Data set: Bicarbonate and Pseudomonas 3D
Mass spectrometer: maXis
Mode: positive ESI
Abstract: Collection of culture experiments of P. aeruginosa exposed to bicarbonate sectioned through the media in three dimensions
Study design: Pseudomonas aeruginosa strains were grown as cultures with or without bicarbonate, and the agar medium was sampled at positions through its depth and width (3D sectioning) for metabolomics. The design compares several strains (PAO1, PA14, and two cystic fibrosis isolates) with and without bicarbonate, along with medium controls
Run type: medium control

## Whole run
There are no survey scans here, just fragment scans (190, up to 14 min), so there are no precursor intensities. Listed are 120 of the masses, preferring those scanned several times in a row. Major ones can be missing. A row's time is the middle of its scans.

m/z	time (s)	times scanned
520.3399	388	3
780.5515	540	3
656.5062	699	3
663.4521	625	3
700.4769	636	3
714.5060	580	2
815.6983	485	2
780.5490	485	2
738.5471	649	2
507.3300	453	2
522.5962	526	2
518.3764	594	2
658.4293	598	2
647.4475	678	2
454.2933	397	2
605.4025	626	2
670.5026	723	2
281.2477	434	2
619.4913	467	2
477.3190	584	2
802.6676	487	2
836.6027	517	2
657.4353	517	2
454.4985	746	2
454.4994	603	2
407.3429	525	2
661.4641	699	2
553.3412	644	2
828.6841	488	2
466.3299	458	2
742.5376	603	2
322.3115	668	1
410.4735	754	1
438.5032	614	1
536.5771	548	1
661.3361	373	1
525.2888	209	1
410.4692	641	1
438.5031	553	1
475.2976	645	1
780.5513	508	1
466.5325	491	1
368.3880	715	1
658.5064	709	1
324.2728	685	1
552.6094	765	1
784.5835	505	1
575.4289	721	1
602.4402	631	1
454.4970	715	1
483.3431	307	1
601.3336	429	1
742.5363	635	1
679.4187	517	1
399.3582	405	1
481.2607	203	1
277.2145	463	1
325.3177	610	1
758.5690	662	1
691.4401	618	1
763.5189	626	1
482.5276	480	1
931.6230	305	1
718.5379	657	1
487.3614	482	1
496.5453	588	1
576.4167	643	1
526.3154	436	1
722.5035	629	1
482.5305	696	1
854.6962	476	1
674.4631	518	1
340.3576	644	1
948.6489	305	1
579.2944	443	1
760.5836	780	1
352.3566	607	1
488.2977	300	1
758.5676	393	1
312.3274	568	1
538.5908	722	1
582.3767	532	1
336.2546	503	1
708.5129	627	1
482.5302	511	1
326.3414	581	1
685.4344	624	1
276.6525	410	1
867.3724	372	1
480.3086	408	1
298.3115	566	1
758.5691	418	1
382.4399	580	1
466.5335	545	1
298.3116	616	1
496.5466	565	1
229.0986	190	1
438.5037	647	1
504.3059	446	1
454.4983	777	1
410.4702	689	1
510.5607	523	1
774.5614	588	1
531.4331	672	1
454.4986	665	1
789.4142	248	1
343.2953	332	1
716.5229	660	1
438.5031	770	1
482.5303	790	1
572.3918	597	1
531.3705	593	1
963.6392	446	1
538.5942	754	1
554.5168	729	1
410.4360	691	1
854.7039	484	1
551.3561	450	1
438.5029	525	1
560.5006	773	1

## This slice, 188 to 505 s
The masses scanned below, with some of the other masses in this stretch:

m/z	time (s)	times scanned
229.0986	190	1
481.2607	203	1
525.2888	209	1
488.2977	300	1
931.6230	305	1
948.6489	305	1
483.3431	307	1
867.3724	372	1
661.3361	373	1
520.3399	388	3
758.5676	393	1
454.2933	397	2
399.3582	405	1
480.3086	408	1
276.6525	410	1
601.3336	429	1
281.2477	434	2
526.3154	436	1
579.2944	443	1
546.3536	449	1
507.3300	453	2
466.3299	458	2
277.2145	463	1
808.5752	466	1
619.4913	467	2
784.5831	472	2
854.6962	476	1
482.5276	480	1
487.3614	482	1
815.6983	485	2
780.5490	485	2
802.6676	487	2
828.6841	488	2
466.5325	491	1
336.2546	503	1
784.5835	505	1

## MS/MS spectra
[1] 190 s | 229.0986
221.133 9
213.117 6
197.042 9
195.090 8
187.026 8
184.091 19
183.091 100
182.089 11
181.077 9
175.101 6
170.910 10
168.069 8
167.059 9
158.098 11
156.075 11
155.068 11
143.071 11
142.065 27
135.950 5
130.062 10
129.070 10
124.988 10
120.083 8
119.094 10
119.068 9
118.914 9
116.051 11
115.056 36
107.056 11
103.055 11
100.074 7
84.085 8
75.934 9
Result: Ion formula C13H13N2O2+; adduct and structure open. This scan alone may not settle the call.

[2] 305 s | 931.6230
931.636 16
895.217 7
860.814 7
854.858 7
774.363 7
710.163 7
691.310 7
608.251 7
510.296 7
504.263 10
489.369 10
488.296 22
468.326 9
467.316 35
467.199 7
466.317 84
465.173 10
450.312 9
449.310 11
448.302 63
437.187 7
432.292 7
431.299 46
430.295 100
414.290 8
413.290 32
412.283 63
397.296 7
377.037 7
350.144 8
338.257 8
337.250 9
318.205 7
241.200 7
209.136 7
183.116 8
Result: Ion formula C52H87N2O12+; adduct and structure open. Class: Steroids and steroid derivatives.
Annotated peaks:
m/z 488.296 C35H38NO+
m/z 468.326 C33H42NO+
m/z 467.316 C30H43O4+
m/z 466.317 C26H44NO6+
m/z 449.310 C23H45O8+
m/z 430.295 C26H40NO4+
m/z 413.290 C23H41O6+
m/z 412.283 C26H38NO3+
m/z 397.296 C23H41O5+
m/z 350.144 C14H24NO9+
m/z 318.205 C19H28NO3+
m/z 183.116 C14H15+

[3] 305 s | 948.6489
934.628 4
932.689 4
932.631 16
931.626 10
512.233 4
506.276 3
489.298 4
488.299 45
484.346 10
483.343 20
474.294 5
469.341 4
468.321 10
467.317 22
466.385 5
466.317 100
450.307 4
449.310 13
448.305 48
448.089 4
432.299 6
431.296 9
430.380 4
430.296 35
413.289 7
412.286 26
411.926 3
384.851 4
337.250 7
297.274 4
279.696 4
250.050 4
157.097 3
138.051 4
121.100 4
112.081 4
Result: Ion formula C52H90N3O12+; adduct and structure open. This ion alone may not settle the call.
Annotated peaks:
m/z 932.631 C52H88N2O12+•
m/z 931.626 C52H87N2O12+ (NH3 lost)
m/z 484.346 C23H50NO9+
m/z 469.341 C29H45N2O3+
m/z 466.317 C26H44NO6+
m/z 448.305 C26H42NO5+
m/z 431.296 C30H39O2+
m/z 430.296 C26H40NO4+
m/z 412.286 C26H38NO3+

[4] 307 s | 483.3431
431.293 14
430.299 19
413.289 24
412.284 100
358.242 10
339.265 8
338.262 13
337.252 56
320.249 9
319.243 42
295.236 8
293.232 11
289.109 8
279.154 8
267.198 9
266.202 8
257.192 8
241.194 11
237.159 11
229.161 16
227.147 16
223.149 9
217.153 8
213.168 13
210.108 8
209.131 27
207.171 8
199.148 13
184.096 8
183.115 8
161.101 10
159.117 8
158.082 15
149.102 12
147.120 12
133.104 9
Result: glycocholic acid, CC(CCC(=O)NCC(=O)O)C1CCC2C3C(O)CC4CC(O)CCC4(C)C3CC(O)C12C or a close isomer (C26H43NO6, [M+NH4]+). Class: Steroids and steroid derivatives.
Candidates for C26H43NO6 [M+NH4]+, with the chance of each:
glycocholic acid, CC(CCC(=O)NCC(=O)O)C1CCC2C3C(O)CC4CC(O)CCC4(C)C3CC(O)C12C (45%)
CC(CCC(=O)NCC(=O)O)C1CCC2C3CC(O)C4CC(O)CCC4(C)C3CC(O)C12C (3%)
not listed (52%)
Annotated peaks:
m/z 431.293 C25H39N2O4+
m/z 412.284 C26H38NO3+
m/z 339.265 C19H35N2O3+ (C7H12O3 lost)
m/z 338.262 C24H34O+•
m/z 337.252 C24H33O+
m/z 319.243 C24H31+
m/z 295.236 C17H31N2O2+ (C9H16O4 lost)
m/z 293.232 C15H33O5+ (C11H14N2O lost)
m/z 279.154 C11H23N2O6+
m/z 241.194 C18H25+
m/z 237.159 C13H21N2O2+
m/z 223.149 C17H19+
m/z 217.153 C10H21N2O3+
m/z 209.131 C16H17+
m/z 207.171 C9H23N2O3+
m/z 199.148 C15H19+
m/z 184.096 C9H14NO3+
m/z 159.117 C12H15+
m/z 158.082 C7H12NO3+

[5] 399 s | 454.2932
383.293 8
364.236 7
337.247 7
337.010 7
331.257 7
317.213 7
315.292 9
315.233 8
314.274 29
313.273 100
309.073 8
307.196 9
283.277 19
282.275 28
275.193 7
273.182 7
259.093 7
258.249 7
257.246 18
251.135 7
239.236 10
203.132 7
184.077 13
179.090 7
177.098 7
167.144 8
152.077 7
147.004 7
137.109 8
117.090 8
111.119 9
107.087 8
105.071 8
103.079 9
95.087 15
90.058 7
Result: Ion formula C21H45NO7P+; adduct and structure open. Class: Glycerophospholipids.
Annotated peaks:
m/z 383.293 C19H44O5P+ (C2HNO2 lost)
m/z 337.247 C17H38O4P+ (C4H7NO3 lost)
m/z 317.213 C20H29O3+
m/z 313.273 C19H37O3+ (C2H8NO4P lost)
m/z 259.093 C8H20O7P+ (C13H25N lost)
m/z 257.246 C16H33O2+ (C5H12NO5P lost)
m/z 239.236 C16H31O+
m/z 167.144 C11H19O+
m/z 147.004 CH8O6P+
m/z 117.090 C6H13O2+

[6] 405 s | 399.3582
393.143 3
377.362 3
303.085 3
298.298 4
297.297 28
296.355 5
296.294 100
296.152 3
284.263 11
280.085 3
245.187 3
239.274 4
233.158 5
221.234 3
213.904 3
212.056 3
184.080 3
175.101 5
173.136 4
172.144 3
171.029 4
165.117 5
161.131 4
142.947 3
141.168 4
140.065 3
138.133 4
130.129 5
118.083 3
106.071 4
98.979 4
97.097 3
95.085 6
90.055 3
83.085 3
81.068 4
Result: Ion C23H47N2O3+, likely [M+H]+ of C23H46N2O3; structure open. Class: Carboxylic acids and derivatives.
Candidates for C23H46N2O3 [M+H]+, with the chance of each:
pendecamaine, CCCCCCCCCCCCCCCC(=O)NCCC[N+](C)(C)CC(=O)[O-] (50%)
not listed (50%)
Annotated peaks:
m/z 296.294 C19H38NO+ (C4H9NO2 lost)
m/z 95.085 C7H11+

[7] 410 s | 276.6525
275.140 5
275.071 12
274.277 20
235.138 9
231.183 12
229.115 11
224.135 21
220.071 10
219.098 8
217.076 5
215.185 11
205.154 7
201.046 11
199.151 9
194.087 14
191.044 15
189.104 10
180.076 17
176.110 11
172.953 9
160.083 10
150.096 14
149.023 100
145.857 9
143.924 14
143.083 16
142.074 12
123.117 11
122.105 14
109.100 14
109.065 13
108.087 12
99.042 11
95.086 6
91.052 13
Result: Formula: undetermined. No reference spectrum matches.

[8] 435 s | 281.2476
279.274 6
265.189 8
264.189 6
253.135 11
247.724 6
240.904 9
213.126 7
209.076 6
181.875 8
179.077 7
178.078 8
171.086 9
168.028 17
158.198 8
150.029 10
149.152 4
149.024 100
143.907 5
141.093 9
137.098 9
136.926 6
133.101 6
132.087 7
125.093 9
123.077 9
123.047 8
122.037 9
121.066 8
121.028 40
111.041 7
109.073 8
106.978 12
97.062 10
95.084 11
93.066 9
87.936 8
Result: Ion formula probably C18H33O2+. Much of the strong signal is not assigned to this ion.

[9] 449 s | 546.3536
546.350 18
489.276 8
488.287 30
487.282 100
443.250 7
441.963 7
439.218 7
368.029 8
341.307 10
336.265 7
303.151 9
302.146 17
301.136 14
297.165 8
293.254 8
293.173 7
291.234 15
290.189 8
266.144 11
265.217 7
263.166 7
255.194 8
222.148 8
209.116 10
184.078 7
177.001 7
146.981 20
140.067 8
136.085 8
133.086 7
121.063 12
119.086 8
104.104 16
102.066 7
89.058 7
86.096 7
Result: Probably LPC 18:0 or its isomer PC O-18:0, C26H54NO7P, as [M+Na]+.
Annotated peaks:
m/z 546.350 C26H54NNaO7P+ precursor
m/z 487.282 C23H45NaO7P+ (C3H9N lost)
m/z 443.250 C21H41NaO6P+ (C5H13NO lost)
m/z 336.265 C17H39NO3P+
m/z 302.146 C12H26NNaO4P+
m/z 291.234 C19H31O2+
m/z 265.217 C17H29O2+
m/z 222.148 C13H20NO2+
m/z 209.116 C12H17O3+
m/z 146.981 C2H5NaO4P+
m/z 140.067 C5H11NNaO2+
m/z 121.063 C6H10NaO+
m/z 119.086 C9H11+
m/z 86.096 C5H12N+

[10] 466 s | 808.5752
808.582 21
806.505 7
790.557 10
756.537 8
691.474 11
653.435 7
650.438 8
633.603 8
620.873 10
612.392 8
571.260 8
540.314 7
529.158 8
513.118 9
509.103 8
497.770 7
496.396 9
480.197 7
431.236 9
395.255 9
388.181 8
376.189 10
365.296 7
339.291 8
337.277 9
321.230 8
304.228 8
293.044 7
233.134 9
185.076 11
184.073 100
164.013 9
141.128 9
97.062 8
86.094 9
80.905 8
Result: Ion formula probably C42H83NO11P+. This scan alone may not settle the call.
Candidates, with the chance of each:
CCCCCCCCCCCCCCCC(=O)OCC(COP(=O)([O-])OCC[N+](C)(C)C)OC(=O)CCCCCCCC1OOC(CCCCCCCC)O1 as [M+H]+ (24%)
CCCCCCCCCCCCCCCC(=O)OCC(COP(=O)(O)OCC[N+](C)(C)C)OC(=O)CCCCCCCC1OOOC1CCCCCCCC as [M]+ (6%)
not listed (70%)
Annotated peaks:
m/z 790.557 C42H81NO10P+ (H2O lost)
m/z 756.537 C38H79NO11P+ (C4H4 lost)
m/z 691.474 C40H68O7P+
m/z 653.435 C33H66O10P+ (C9H17NO lost)
m/z 650.438 C33H65NO9P+ (C9H18O2 lost)
m/z 496.396 C29H54NO5+
m/z 304.228 C19H30NO2+
m/z 184.073 C5H15NO4P+
m/z 141.128 C9H17O+

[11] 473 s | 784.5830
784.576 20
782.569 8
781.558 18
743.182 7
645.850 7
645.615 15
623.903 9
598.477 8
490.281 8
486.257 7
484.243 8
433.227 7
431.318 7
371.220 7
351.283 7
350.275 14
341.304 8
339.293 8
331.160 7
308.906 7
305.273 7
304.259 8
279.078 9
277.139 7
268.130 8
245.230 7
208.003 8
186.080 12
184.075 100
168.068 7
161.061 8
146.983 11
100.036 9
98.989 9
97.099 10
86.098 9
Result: Probably PC 36:3, C44H82NO8P, as [M+H]+.
Annotated peaks:
m/z 645.615 C43H81O3+ (CH2NO5P lost)
m/z 598.477 C31H69NO7P+ (C13H14O lost)
m/z 486.257 C24H41NO7P+
m/z 341.304 C21H41O3+
m/z 268.130 C10H23NO5P+
m/z 184.075 C12H10NO+
m/z 146.983 C4H4O4P+

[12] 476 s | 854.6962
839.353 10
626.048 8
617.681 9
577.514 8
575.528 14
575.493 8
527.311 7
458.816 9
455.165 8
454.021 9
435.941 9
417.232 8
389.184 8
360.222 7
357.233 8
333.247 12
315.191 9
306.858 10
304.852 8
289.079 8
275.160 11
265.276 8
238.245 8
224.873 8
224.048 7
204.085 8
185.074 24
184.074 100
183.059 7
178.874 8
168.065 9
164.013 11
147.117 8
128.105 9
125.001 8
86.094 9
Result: [M+H]+ of PC O-42:3, C50H96NO7P (rule-based lipid annotation).
Annotated peaks:
m/z 333.247 C24H31N+•
m/z 315.191 C13H32O6P+
m/z 168.065 C8H10NO3+
m/z 147.117 C11H15+

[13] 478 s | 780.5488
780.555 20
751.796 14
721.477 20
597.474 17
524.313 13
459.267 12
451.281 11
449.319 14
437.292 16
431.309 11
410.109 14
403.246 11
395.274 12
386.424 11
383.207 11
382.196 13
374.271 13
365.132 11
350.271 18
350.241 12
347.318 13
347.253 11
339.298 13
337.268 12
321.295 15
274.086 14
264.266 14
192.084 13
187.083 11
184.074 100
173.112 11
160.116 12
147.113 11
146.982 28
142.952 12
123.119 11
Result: Tentatively the lipid PC 36:5 (C44H78NO8P, [M+H]+). This scan alone may not settle the call.
Annotated peaks:
m/z 780.555 C44H79NO8P+ precursor
m/z 721.477 C41H70O8P+ (C3H9N lost)
m/z 524.313 C28H47NO6P+
m/z 451.281 C22H44O7P+
m/z 449.319 C27H46O3P+
m/z 395.274 C30H35+
m/z 382.196 C16H33NO7P+
m/z 374.271 C23H36NO3+
m/z 350.271 C21H36NO3+
m/z 347.318 C23H41NO+•
m/z 274.086 C18H12NO2+
m/z 264.266 C18H34N+
m/z 184.074 C5H15NO4P+
m/z 142.952 C4O4P+

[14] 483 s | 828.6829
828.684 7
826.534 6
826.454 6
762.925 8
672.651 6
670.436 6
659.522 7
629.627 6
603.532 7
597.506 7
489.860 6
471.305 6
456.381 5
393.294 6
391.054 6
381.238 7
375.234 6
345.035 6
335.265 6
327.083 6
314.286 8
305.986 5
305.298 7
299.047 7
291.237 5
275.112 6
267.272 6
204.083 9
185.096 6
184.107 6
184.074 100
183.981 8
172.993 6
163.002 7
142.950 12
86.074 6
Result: Lipid: PC O-40:2 (C48H94NO7P, [M+H]+).
Annotated peaks:
m/z 828.684 C48H95NO7P+ precursor
m/z 629.627 C43H81O2+ (C5H14NO5P lost)
m/z 603.532 C39H71O4+
m/z 381.238 C18H38O6P+
m/z 314.286 C22H36N+
m/z 185.096 C13H13O+

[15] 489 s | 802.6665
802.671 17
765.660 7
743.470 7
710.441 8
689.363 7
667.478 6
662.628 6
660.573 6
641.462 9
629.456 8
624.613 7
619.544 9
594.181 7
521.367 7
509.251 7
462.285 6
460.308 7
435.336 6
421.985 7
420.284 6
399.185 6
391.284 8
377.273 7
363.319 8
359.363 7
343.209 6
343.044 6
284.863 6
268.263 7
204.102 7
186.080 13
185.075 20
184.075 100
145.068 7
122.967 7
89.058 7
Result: Lipid: PC O-38:1 (C46H92NO7P, [M+H]+). Sum composition; the individual chains are not resolved.
Annotated peaks:
m/z 802.671 C46H93NO7P+ precursor
m/z 619.544 C36H76O5P+ (C10H17NO2 lost)
m/z 391.284 C24H39O4+
m/z 268.263 C17H34NO+
m/z 204.102 C12H14NO2+
m/z 184.075 C12H10NO+

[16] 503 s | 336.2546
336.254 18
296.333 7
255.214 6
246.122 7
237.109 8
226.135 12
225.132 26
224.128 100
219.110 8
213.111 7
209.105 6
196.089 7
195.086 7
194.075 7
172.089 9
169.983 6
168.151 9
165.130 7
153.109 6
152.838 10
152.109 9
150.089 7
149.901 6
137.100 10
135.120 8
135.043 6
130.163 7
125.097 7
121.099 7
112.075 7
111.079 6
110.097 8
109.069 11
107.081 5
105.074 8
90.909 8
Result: Ion formula C20H34NO3+; adduct and structure open.
Annotated peaks:
m/z 336.254 C20H34NO3+ precursor
m/z 224.128 C12H18NO3+ (C8H16 lost)
m/z 135.043 C8H7O2+
m/z 125.097 C8H13O+
m/z 112.075 C6H10NO+
m/z 111.079 C7H11O+
m/z 110.097 C7H12N+

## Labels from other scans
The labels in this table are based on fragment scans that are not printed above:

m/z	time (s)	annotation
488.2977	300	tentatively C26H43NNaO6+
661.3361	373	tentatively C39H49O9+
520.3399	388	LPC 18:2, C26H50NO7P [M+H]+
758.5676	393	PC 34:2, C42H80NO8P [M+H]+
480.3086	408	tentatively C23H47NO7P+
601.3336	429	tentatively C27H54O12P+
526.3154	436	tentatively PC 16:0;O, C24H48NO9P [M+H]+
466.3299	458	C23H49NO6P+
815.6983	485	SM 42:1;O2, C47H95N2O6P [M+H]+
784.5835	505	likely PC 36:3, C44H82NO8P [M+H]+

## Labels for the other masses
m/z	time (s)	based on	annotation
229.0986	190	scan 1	probably C13H13N2O2+
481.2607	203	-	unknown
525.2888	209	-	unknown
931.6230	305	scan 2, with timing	probably [2M+H]+ of the molecule that gives 483.3431 (glycocholic acid or an isomer)
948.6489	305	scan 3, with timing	probably [2M+NH4]+ of the molecule that gives 483.3431 (glycocholic acid or an isomer)
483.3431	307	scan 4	glycocholic acid or an isomer, C26H43NO6 [M+NH4]+
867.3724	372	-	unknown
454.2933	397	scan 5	C21H45NO7P+
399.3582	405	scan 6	probably C23H46N2O3 [M+H]+
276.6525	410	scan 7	unknown
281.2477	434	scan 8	tentatively C18H33O2+ (the spectrum may be mixed)
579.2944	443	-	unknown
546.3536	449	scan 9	likely LPC 18:0 or its isomer PC O-18:0, C26H54NO7P [M+Na]+
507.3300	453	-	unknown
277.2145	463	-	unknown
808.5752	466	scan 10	tentatively C42H83NO11P+
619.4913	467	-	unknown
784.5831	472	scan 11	likely PC 36:3, C44H82NO8P [M+H]+
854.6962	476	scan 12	PC O-42:3, C50H96NO7P [M+H]+
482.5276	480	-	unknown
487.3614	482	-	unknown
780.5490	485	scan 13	tentatively PC 36:5, C44H78NO8P [M+H]+
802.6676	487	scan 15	PC O-38:1, C46H92NO7P [M+H]+
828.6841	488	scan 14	PC O-40:2, C48H94NO7P [M+H]+
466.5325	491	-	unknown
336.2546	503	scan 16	C20H34NO3+

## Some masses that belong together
- At 307 s, 3 masses probably come from one molecule, glycocholic acid or an isomer (C26H43NO6): 483.3431 [M+NH4]+, 931.6230 [2M+H]+ and 948.6489 [2M+NH4]+.